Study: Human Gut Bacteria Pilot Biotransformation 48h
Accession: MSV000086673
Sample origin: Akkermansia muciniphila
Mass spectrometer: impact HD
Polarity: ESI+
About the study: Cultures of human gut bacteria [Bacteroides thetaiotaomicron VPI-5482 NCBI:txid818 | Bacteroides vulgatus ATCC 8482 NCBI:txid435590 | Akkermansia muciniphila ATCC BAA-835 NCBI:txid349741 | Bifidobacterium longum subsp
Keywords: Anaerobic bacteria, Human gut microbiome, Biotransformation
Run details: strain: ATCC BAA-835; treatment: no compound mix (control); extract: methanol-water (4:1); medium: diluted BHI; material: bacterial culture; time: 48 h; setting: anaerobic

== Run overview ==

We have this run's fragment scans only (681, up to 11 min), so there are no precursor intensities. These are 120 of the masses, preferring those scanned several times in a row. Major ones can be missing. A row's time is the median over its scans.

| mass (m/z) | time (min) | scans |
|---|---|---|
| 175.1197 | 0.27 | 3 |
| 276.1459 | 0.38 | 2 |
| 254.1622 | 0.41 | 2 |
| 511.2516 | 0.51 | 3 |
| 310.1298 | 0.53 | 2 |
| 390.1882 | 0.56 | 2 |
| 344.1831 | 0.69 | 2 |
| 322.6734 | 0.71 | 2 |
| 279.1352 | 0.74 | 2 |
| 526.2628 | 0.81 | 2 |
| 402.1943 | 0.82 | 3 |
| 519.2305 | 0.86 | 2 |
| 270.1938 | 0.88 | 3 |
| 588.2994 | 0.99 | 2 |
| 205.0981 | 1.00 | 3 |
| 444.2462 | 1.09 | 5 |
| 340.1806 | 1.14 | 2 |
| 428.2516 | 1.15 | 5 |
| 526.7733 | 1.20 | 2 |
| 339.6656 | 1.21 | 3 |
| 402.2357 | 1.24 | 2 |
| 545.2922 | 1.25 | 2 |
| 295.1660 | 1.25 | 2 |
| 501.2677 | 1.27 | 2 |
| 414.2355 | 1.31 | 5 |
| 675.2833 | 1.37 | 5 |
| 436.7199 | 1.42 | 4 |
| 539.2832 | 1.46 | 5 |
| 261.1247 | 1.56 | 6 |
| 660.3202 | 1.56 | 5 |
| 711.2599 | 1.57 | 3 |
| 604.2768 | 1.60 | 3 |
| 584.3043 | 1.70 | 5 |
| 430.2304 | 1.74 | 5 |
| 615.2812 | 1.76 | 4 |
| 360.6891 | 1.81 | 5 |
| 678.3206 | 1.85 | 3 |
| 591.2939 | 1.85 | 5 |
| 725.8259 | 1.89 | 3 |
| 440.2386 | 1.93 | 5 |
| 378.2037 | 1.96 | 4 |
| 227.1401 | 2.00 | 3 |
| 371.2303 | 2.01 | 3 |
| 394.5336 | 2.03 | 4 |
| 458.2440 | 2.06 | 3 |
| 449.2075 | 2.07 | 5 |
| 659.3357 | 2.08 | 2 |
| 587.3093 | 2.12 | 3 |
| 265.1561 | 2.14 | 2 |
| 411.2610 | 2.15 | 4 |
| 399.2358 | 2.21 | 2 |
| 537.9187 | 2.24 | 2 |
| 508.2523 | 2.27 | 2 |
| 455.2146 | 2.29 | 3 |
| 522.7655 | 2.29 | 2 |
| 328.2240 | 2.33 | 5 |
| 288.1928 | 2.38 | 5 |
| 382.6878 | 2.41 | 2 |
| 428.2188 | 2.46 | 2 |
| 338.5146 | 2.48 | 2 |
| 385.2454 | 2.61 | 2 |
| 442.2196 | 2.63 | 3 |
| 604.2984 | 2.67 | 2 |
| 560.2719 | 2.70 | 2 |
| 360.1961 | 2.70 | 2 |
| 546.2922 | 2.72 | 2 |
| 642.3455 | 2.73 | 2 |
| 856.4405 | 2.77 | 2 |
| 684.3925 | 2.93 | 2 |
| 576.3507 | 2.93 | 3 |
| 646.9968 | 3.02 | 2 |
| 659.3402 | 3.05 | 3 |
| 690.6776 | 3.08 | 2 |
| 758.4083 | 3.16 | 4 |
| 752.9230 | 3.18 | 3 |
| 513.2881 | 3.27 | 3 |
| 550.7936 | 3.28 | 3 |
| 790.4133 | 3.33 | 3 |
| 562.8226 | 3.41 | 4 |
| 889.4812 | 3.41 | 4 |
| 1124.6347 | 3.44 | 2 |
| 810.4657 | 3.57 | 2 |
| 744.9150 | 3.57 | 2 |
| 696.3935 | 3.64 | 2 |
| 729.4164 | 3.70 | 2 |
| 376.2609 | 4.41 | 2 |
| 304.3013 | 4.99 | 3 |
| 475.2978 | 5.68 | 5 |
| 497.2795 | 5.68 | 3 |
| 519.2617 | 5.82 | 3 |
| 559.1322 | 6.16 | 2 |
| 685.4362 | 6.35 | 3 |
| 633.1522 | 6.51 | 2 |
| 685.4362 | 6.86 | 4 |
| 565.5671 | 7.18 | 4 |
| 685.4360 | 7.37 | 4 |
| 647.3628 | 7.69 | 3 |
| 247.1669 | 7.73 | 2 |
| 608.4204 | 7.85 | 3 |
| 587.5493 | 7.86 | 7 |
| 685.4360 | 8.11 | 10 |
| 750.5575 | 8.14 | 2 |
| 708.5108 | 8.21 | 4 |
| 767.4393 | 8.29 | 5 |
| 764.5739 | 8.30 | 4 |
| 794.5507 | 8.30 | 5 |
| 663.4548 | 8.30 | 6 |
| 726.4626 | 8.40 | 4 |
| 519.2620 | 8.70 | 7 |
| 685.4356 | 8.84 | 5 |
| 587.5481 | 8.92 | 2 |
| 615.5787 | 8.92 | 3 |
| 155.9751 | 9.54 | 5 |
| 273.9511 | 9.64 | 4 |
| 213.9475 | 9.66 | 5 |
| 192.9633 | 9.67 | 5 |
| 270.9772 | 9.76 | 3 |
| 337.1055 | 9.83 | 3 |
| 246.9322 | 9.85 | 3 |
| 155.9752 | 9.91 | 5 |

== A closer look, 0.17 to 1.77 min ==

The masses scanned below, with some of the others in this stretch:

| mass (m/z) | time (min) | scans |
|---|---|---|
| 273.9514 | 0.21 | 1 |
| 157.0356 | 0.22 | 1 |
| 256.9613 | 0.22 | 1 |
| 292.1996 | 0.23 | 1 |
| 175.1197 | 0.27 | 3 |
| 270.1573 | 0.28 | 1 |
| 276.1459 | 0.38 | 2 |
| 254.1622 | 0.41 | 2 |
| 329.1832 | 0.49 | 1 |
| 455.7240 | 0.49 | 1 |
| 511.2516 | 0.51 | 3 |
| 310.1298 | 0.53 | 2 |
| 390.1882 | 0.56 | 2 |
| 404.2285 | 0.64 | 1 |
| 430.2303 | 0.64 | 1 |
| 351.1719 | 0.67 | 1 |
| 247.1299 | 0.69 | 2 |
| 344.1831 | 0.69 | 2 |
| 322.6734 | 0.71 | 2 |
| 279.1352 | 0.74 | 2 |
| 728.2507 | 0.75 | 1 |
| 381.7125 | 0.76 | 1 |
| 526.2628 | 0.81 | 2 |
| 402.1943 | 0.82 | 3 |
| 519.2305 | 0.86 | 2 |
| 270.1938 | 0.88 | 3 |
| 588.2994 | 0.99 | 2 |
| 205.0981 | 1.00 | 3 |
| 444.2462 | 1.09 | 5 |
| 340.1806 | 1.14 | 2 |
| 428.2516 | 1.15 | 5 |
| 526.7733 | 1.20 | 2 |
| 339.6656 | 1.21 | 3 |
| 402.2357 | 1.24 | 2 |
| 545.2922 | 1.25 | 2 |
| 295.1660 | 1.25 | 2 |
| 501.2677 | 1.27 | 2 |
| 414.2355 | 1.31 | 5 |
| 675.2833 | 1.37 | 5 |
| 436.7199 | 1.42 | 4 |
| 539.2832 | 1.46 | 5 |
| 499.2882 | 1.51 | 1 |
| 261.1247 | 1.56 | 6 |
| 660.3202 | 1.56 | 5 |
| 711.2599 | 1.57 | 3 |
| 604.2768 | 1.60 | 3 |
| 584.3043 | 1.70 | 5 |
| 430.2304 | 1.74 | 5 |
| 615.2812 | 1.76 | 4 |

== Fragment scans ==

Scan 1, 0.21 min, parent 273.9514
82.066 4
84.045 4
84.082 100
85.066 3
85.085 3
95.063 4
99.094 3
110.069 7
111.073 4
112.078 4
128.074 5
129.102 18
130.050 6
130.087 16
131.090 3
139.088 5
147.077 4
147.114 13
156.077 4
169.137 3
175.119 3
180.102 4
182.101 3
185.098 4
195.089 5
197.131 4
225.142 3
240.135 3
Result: No formula scored well. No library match.

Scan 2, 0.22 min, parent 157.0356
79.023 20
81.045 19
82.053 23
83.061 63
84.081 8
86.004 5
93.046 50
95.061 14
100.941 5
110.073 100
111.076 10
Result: The ion is C4H13O2S2+. A better scan would help confirm this. Much of the strong signal is not assigned to this ion.

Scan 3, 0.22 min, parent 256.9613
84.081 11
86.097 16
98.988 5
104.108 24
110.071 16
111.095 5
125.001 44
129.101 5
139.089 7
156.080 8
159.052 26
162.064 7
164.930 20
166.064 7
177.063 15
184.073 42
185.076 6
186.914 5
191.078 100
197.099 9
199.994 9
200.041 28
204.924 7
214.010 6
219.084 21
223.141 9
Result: No formula scored well. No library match.

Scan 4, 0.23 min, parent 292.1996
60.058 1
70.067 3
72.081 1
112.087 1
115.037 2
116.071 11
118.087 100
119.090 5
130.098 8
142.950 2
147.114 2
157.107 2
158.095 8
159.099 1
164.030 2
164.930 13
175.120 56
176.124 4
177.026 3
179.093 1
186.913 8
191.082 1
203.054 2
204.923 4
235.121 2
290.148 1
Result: Low-mass fragments fit 118.087 C5H12NO2+, 116.071 C5H10NO2+. No formula scored well. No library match.

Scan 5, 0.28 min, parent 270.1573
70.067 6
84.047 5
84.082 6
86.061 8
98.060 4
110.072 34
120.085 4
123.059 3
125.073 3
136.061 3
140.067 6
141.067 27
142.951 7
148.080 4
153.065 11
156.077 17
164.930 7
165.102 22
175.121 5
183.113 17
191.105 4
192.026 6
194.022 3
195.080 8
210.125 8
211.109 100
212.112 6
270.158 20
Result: Ion C11H20N5O3+, likely [M+H]+ of C11H19N5O3; structure open. Likely class: Carboxylic acids and derivatives. A better scan would help confirm this.
Ranked candidates for C11H19N5O3 [M+H]+: N=C(N)NCCCC1NC(=O)C2CC(O)CN2C1=O (in silico), p=16% | not listed, p=84%
Fragment ions: 84.082 C5H10N+ | 86.061 C4H8NO+ | 110.072 C5H8N3+ | 141.067 C6H9N2O2+ | 156.077 C6H10N3O2+ | 165.102 C9H13N2O+ | 183.113 C9H15N2O2+ (C2H5N3O lost) | 210.125 C10H16N3O2+ (CH4N2O lost) | 211.109 C10H15N2O3+ (CH5N3 lost) | 270.158 C11H20N5O3+ (precursor)

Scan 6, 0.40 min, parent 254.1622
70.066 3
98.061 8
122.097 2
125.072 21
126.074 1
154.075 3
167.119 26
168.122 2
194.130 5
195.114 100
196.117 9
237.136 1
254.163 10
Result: Tentatively Verpacamide A, NC(N)=NCCCC1NC(=O)C2CCCN2C1=O or a related isomer (C11H19N5O2, [M+H]+).
Fragment ions: 98.061 C5H8NO+ | 125.072 C6H9N2O+ | 167.119 C9H15N2O+ (C2H5N3O lost) | 194.130 C10H16N3O+ (CH4N2O lost) | 195.114 C10H15N2O2+ (CH5N3 lost) | 254.163 C11H20N5O2+ (precursor)

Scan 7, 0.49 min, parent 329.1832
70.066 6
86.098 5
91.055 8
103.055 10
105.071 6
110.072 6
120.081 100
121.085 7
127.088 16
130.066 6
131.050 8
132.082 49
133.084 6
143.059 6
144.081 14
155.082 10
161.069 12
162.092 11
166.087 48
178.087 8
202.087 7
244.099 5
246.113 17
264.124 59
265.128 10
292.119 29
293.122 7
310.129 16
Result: Ion C14H25N4O5+, likely [M+H]+ of C14H24N4O5; structure open. A better scan would help confirm this.
Ranked candidates for C14H24N4O5 [M+H]+: Asn-Val-Pro, CC(C)C(NC(=O)C(N)CC(N)=O)C(=O)N1CCCC1C(=O)O, p=30% | not listed, p=70%
Fragment ions: 70.066 C4H8N+ | 86.098 C5H12N+ | 91.055 C7H7+ | 103.055 C8H7+ | 105.071 C8H9+ | 110.072 C5H8N3+ | 120.081 C8H10N+ | 127.088 C6H11N2O+ | 130.066 C9H8N+ | 131.050 C9H7O+ | 132.082 C9H10N+ | 144.081 C10H10N+ | 155.082 C7H11N2O2+ | 162.092 C10H12NO+ | 166.087 C9H12NO2+ | 178.087 C10H12NO2+ | 202.087 C12H12NO2+

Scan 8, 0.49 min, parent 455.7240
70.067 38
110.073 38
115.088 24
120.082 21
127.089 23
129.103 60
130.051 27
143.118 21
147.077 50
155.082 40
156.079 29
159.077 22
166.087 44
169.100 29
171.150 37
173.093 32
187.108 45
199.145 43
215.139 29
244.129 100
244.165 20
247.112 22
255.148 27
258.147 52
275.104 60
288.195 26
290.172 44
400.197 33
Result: Low-mass fragments fit 120.082 C8H10N+, 115.088 C5H11N2O+. No formula scored well. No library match.

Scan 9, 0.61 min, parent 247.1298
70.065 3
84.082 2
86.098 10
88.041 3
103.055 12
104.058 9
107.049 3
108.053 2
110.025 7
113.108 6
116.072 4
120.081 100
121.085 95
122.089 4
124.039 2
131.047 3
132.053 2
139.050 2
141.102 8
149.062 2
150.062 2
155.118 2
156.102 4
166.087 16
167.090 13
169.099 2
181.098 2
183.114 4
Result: Tentatively aspartylleucine, CC(C)CC(NC(=O)C(N)CC(=O)O)C(=O)O or a related isomer (C10H18N2O5, [M+H]+).
Ranked candidates for C10H18N2O5 [M+H]+: aspartylleucine, CC(C)CC(NC(=O)C(N)CC(=O)O)C(=O)O, p=24% | not listed, p=76%
Fragment ions: 86.098 C5H12N+ | 103.055 C8H7+ | 110.025 C5H4NO2+ | 113.108 C6H13N2+ | 120.081 C8H10N+ | 141.102 C7H13N2O+ | 156.102 C8H14NO2+ (C2H5NO3 lost) | 166.087 C9H12NO2+

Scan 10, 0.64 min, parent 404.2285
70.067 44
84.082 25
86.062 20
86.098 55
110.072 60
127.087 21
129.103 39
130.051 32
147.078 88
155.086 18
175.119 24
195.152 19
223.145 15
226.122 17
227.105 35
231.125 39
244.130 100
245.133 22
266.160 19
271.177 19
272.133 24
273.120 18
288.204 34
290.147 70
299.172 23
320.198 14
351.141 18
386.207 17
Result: Low-mass fragments fit 155.086 C12H11+, 130.051 C5H8NO3+, 86.098 C5H12N+, 84.082 C5H10N+. No formula scored well. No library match.

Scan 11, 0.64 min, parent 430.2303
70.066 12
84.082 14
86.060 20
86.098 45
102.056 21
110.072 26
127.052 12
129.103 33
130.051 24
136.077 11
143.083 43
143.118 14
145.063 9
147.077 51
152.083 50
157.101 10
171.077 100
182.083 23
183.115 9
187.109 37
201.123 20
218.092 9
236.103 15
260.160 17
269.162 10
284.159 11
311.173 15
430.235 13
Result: Ion C18H32N5O7+, likely [M+H]+ of C18H31N5O7; structure open. A better scan would help confirm this.
Fragment ions: 70.066 C4H8N+ | 84.082 C5H10N+ | 86.060 C4H8NO+ | 86.098 C5H12N+ | 102.056 C4H8NO2+ | 110.072 C5H8N3+ | 127.052 C5H7N2O2+ | 130.051 C5H8NO3+ | 136.077 C8H10NO+ | 143.083 C6H11N2O2+ | 143.118 C7H15N2O+ | 147.077 C5H11N2O3+ | 152.083 C7H10N3O+ | 157.101 C12H13+ | 171.077 C7H11N2O3+ | 182.083 C12H10N2+• | 183.115 C9H15N2O2+ | 187.109 C8H15N2O3+ | 218.092 C11H12N3O2+ | 236.103 C11H14N3O3+ | 260.160 C11H22N3O4+ | 311.173 C14H23N4O4+ | 430.235 C18H32N5O7+ (precursor)

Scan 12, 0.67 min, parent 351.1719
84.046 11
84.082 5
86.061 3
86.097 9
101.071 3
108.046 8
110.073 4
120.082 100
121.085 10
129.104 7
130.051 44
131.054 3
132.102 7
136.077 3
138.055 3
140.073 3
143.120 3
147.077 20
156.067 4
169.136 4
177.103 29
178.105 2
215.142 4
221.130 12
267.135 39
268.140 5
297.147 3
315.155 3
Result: Low-mass fragments fit 130.051 C5H8NO3+, 120.082 C8H10N+, 108.046 C6H6NO+, 86.097 C5H12N+, 84.046 C4H6NO+. No formula scored well. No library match.

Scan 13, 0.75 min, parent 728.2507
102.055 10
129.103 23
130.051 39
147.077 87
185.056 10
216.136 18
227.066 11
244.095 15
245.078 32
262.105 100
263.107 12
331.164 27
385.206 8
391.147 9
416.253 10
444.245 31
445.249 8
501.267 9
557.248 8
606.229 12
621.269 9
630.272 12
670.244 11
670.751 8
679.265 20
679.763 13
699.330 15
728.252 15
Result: Neutral losses: H3PO4 to 630.272. Low-mass fragments fit 102.055 C4H8NO2+. No formula scored well. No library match.

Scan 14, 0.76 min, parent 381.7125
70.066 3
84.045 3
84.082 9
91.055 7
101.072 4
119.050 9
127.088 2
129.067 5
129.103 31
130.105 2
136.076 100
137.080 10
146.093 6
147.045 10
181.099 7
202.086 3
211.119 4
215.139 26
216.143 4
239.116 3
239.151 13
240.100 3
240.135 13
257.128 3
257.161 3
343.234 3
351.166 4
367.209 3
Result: Low-mass fragments fit 91.055 C7H7+, 84.082 C5H10N+. No formula scored well. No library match.

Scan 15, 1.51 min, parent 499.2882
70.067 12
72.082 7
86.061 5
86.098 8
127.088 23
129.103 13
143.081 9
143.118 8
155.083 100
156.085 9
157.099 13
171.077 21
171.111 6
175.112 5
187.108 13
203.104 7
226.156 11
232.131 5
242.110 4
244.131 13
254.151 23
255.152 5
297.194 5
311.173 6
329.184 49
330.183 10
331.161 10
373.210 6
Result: Tentative composition C22H39N6O7+.
Fragment ions: 72.082 C4H10N+ | 86.061 C4H8NO+ | 86.098 C5H12N+ | 127.088 C6H11N2O+ | 143.081 C6H11N2O2+ | 143.118 C7H15N2O+ | 155.083 C7H11N2O2+ | 157.099 C7H13N2O2+ | 171.077 C7H11N2O3+ | 175.112 C12H15O+ | 187.108 C8H15N2O3+ | 226.156 C11H20N3O2+ | 242.110 C5H16N5O6+ | 254.151 C12H20N3O3+ | 297.194 C14H25N4O3+ | 311.173 C14H23N4O4+ | 331.161 C13H23N4O6+ | 373.210 C16H29N4O6+

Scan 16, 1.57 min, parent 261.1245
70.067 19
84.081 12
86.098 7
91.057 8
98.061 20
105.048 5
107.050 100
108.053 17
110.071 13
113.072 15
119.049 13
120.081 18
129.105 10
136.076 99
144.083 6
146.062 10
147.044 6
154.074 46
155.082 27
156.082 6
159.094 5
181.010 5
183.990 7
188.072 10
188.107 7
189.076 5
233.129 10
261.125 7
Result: Tentative: cyclo(tyrosyl-prolyl) (C14H16N2O3, [M+H]+), O=C1C(Cc2ccc(O)cc2)N=C(O)C2CCCN12, or a close isomer.
Fragment ions: 98.061 C5H8NO+ | 107.050 C7H7O+ | 113.072 C5H9N2O+ | 119.049 C8H7O+ | 136.076 C8H10NO+ | 147.044 C9H7O2+ | 154.074 C7H10N2O2+• | 155.082 C7H11N2O2+ | 188.107 C12H14NO+ (C2H3NO2 lost) | 233.129 C13H17N2O2+ (CO lost) | 261.125 C14H17N2O3+ (precursor)

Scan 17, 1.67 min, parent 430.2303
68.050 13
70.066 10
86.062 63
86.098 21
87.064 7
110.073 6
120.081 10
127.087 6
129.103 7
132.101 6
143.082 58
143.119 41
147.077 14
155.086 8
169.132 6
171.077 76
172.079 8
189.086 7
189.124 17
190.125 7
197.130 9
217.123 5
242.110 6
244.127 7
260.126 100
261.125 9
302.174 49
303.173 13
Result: Ion C18H32N5O7+, likely [M+H]+ of C18H31N5O7; structure open. Likely class: Carboxylic acids and derivatives. A better scan would help confirm this.
Fragment ions: 68.050 C4H6N+ | 70.066 C4H8N+ | 86.062 C4H8NO+ | 86.098 C5H12N+ | 120.081 C8H10N+ | 127.087 C6H11N2O+ | 143.082 C6H11N2O2+ | 143.119 C7H15N2O+ | 147.077 C5H11N2O3+ | 155.086 C12H11+ | 171.077 C7H11N2O3+ | 189.124 C8H17N2O3+ | 197.130 C10H17N2O2+ | 217.123 C14H17O2+ | 242.110 C5H16N5O6+ | 244.127 C5H18N5O6+ | 260.126 C10H18N3O5+ | 303.173 C17H23N2O3+

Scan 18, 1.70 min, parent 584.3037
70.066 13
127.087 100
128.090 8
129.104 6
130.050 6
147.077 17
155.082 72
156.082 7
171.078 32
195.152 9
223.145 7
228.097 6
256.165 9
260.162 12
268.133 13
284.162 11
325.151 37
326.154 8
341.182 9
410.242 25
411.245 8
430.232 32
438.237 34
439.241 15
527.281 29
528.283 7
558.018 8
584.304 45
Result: Ion C25H42N7O9+, likely [M+H]+ of C25H41N7O9; structure open.
Fragment ions: 70.066 C4H8N+ | 127.087 C6H11N2O+ | 130.050 C5H8NO3+ | 147.077 C5H11N2O3+ | 155.082 C7H11N2O2+ | 156.082 C11H10N+ | 171.078 C7H11N2O3+ | 223.145 C12H19N2O2+ | 438.237 C20H32N5O6+ | 527.281 C23H39N6O8+ (C2H3NO lost) | 584.304 C25H42N7O9+ (precursor)

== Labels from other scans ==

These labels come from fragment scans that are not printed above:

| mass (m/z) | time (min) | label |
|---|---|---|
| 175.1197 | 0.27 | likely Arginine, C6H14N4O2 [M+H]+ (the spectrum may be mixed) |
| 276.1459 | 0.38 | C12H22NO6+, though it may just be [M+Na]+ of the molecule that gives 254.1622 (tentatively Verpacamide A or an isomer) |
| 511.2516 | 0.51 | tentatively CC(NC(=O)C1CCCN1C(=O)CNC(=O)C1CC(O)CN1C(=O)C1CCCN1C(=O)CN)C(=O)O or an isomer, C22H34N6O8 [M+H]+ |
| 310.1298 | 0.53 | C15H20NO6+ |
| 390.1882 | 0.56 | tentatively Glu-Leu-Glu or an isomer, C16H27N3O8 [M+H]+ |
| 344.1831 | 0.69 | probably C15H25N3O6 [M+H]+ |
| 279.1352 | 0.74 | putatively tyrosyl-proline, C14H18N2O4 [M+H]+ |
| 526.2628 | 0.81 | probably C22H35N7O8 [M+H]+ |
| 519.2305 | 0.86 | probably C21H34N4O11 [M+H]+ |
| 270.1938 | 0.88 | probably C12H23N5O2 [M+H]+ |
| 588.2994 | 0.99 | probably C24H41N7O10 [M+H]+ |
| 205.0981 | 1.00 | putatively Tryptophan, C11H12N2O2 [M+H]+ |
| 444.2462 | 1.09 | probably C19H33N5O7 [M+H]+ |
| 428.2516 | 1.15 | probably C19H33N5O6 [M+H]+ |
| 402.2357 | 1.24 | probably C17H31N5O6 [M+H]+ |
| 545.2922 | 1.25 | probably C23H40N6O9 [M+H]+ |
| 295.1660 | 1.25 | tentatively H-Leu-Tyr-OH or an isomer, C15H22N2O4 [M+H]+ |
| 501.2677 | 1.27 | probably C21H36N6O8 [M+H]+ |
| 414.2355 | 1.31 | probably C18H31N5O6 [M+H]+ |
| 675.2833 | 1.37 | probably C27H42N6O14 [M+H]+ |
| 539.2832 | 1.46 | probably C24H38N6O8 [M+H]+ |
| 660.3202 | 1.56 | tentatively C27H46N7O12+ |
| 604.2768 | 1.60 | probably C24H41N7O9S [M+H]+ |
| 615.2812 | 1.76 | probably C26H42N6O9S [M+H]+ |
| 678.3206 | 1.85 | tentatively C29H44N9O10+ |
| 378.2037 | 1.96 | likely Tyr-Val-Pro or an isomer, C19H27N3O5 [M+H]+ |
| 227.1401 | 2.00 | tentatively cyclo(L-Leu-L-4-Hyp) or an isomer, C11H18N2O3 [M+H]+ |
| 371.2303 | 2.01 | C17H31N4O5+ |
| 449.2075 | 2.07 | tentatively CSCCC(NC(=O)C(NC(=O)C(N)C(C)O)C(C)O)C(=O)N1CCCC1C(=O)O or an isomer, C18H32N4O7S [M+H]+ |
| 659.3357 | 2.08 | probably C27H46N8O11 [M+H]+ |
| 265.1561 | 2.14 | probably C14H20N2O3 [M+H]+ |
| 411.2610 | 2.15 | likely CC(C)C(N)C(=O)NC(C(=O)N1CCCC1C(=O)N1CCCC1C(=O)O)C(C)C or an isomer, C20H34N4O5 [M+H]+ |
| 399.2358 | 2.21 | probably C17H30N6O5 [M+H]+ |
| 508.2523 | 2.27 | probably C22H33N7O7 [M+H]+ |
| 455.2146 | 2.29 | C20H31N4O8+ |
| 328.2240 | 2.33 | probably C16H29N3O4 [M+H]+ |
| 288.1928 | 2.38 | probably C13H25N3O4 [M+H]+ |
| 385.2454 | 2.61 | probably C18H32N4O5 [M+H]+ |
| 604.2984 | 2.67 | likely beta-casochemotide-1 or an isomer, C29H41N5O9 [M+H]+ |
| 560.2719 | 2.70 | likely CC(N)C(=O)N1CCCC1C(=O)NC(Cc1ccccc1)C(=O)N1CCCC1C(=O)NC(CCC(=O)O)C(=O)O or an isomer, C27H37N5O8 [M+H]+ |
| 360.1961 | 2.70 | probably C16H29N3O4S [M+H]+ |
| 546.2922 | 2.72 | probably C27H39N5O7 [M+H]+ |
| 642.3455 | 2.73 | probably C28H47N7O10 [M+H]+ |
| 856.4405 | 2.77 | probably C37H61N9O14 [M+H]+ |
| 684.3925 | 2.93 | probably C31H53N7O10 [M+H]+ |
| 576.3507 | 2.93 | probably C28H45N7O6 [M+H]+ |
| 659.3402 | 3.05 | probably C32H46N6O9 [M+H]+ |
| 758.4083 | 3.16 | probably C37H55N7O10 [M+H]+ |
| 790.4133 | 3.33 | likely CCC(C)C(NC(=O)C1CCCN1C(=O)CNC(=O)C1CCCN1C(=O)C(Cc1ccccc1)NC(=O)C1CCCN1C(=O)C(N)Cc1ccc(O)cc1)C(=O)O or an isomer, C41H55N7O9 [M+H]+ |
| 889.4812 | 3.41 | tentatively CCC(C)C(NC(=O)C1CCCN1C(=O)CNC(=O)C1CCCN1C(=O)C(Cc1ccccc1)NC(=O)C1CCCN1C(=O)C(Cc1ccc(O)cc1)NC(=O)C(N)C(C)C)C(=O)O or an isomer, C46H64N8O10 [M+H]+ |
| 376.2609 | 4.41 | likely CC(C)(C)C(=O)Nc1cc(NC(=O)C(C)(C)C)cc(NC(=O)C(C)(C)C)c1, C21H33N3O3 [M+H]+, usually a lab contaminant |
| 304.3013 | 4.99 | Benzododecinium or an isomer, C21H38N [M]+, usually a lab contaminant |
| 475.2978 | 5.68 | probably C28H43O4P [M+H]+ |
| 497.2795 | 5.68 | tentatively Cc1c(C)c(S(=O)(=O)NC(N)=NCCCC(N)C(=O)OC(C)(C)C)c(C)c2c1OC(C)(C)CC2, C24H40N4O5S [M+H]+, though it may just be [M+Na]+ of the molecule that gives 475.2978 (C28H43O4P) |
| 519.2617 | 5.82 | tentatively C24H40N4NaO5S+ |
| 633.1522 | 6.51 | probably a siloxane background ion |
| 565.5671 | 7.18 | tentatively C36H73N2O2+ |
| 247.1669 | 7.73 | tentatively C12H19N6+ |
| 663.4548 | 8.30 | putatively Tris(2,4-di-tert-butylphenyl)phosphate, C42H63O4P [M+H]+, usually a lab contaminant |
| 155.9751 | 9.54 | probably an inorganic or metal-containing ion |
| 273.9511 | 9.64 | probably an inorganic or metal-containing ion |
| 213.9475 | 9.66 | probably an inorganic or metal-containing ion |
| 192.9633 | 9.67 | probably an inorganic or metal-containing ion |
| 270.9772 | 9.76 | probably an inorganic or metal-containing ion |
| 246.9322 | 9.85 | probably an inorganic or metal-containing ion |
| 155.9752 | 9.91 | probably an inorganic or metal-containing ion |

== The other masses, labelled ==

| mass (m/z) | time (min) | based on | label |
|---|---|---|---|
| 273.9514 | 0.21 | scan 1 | unlabelled |
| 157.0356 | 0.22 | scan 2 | probably C4H13O2S2+ (the spectrum may be mixed) |
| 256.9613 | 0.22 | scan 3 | unlabelled |
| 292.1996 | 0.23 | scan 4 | unlabelled |
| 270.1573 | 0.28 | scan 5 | probably C11H19N5O3 [M+H]+ |
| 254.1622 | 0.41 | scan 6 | tentatively Verpacamide A or an isomer, C11H19N5O2 [M+H]+ |
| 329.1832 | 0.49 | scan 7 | probably C14H24N4O5 [M+H]+ |
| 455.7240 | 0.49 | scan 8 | unlabelled |
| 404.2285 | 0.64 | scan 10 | unlabelled |
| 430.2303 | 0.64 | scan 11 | probably C18H31N5O7 [M+H]+ |
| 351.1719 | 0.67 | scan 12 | unlabelled |
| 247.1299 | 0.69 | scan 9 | tentatively aspartylleucine or an isomer, C10H18N2O5 [M+H]+ |
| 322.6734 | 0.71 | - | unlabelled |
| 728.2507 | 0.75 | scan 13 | unlabelled |
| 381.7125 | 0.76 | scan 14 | unlabelled |
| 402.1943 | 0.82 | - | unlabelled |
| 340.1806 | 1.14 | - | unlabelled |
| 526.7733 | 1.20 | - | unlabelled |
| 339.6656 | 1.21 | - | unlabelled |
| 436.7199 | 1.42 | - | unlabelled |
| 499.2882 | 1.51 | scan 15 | tentatively C22H39N6O7+ |
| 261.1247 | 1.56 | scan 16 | tentatively cyclo(tyrosyl-prolyl) or an isomer, C14H16N2O3 [M+H]+ |
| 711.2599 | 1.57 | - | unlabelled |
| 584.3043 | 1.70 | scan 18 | probably C25H41N7O9 [M+H]+ |
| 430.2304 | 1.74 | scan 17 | probably C18H31N5O7 [M+H]+ |
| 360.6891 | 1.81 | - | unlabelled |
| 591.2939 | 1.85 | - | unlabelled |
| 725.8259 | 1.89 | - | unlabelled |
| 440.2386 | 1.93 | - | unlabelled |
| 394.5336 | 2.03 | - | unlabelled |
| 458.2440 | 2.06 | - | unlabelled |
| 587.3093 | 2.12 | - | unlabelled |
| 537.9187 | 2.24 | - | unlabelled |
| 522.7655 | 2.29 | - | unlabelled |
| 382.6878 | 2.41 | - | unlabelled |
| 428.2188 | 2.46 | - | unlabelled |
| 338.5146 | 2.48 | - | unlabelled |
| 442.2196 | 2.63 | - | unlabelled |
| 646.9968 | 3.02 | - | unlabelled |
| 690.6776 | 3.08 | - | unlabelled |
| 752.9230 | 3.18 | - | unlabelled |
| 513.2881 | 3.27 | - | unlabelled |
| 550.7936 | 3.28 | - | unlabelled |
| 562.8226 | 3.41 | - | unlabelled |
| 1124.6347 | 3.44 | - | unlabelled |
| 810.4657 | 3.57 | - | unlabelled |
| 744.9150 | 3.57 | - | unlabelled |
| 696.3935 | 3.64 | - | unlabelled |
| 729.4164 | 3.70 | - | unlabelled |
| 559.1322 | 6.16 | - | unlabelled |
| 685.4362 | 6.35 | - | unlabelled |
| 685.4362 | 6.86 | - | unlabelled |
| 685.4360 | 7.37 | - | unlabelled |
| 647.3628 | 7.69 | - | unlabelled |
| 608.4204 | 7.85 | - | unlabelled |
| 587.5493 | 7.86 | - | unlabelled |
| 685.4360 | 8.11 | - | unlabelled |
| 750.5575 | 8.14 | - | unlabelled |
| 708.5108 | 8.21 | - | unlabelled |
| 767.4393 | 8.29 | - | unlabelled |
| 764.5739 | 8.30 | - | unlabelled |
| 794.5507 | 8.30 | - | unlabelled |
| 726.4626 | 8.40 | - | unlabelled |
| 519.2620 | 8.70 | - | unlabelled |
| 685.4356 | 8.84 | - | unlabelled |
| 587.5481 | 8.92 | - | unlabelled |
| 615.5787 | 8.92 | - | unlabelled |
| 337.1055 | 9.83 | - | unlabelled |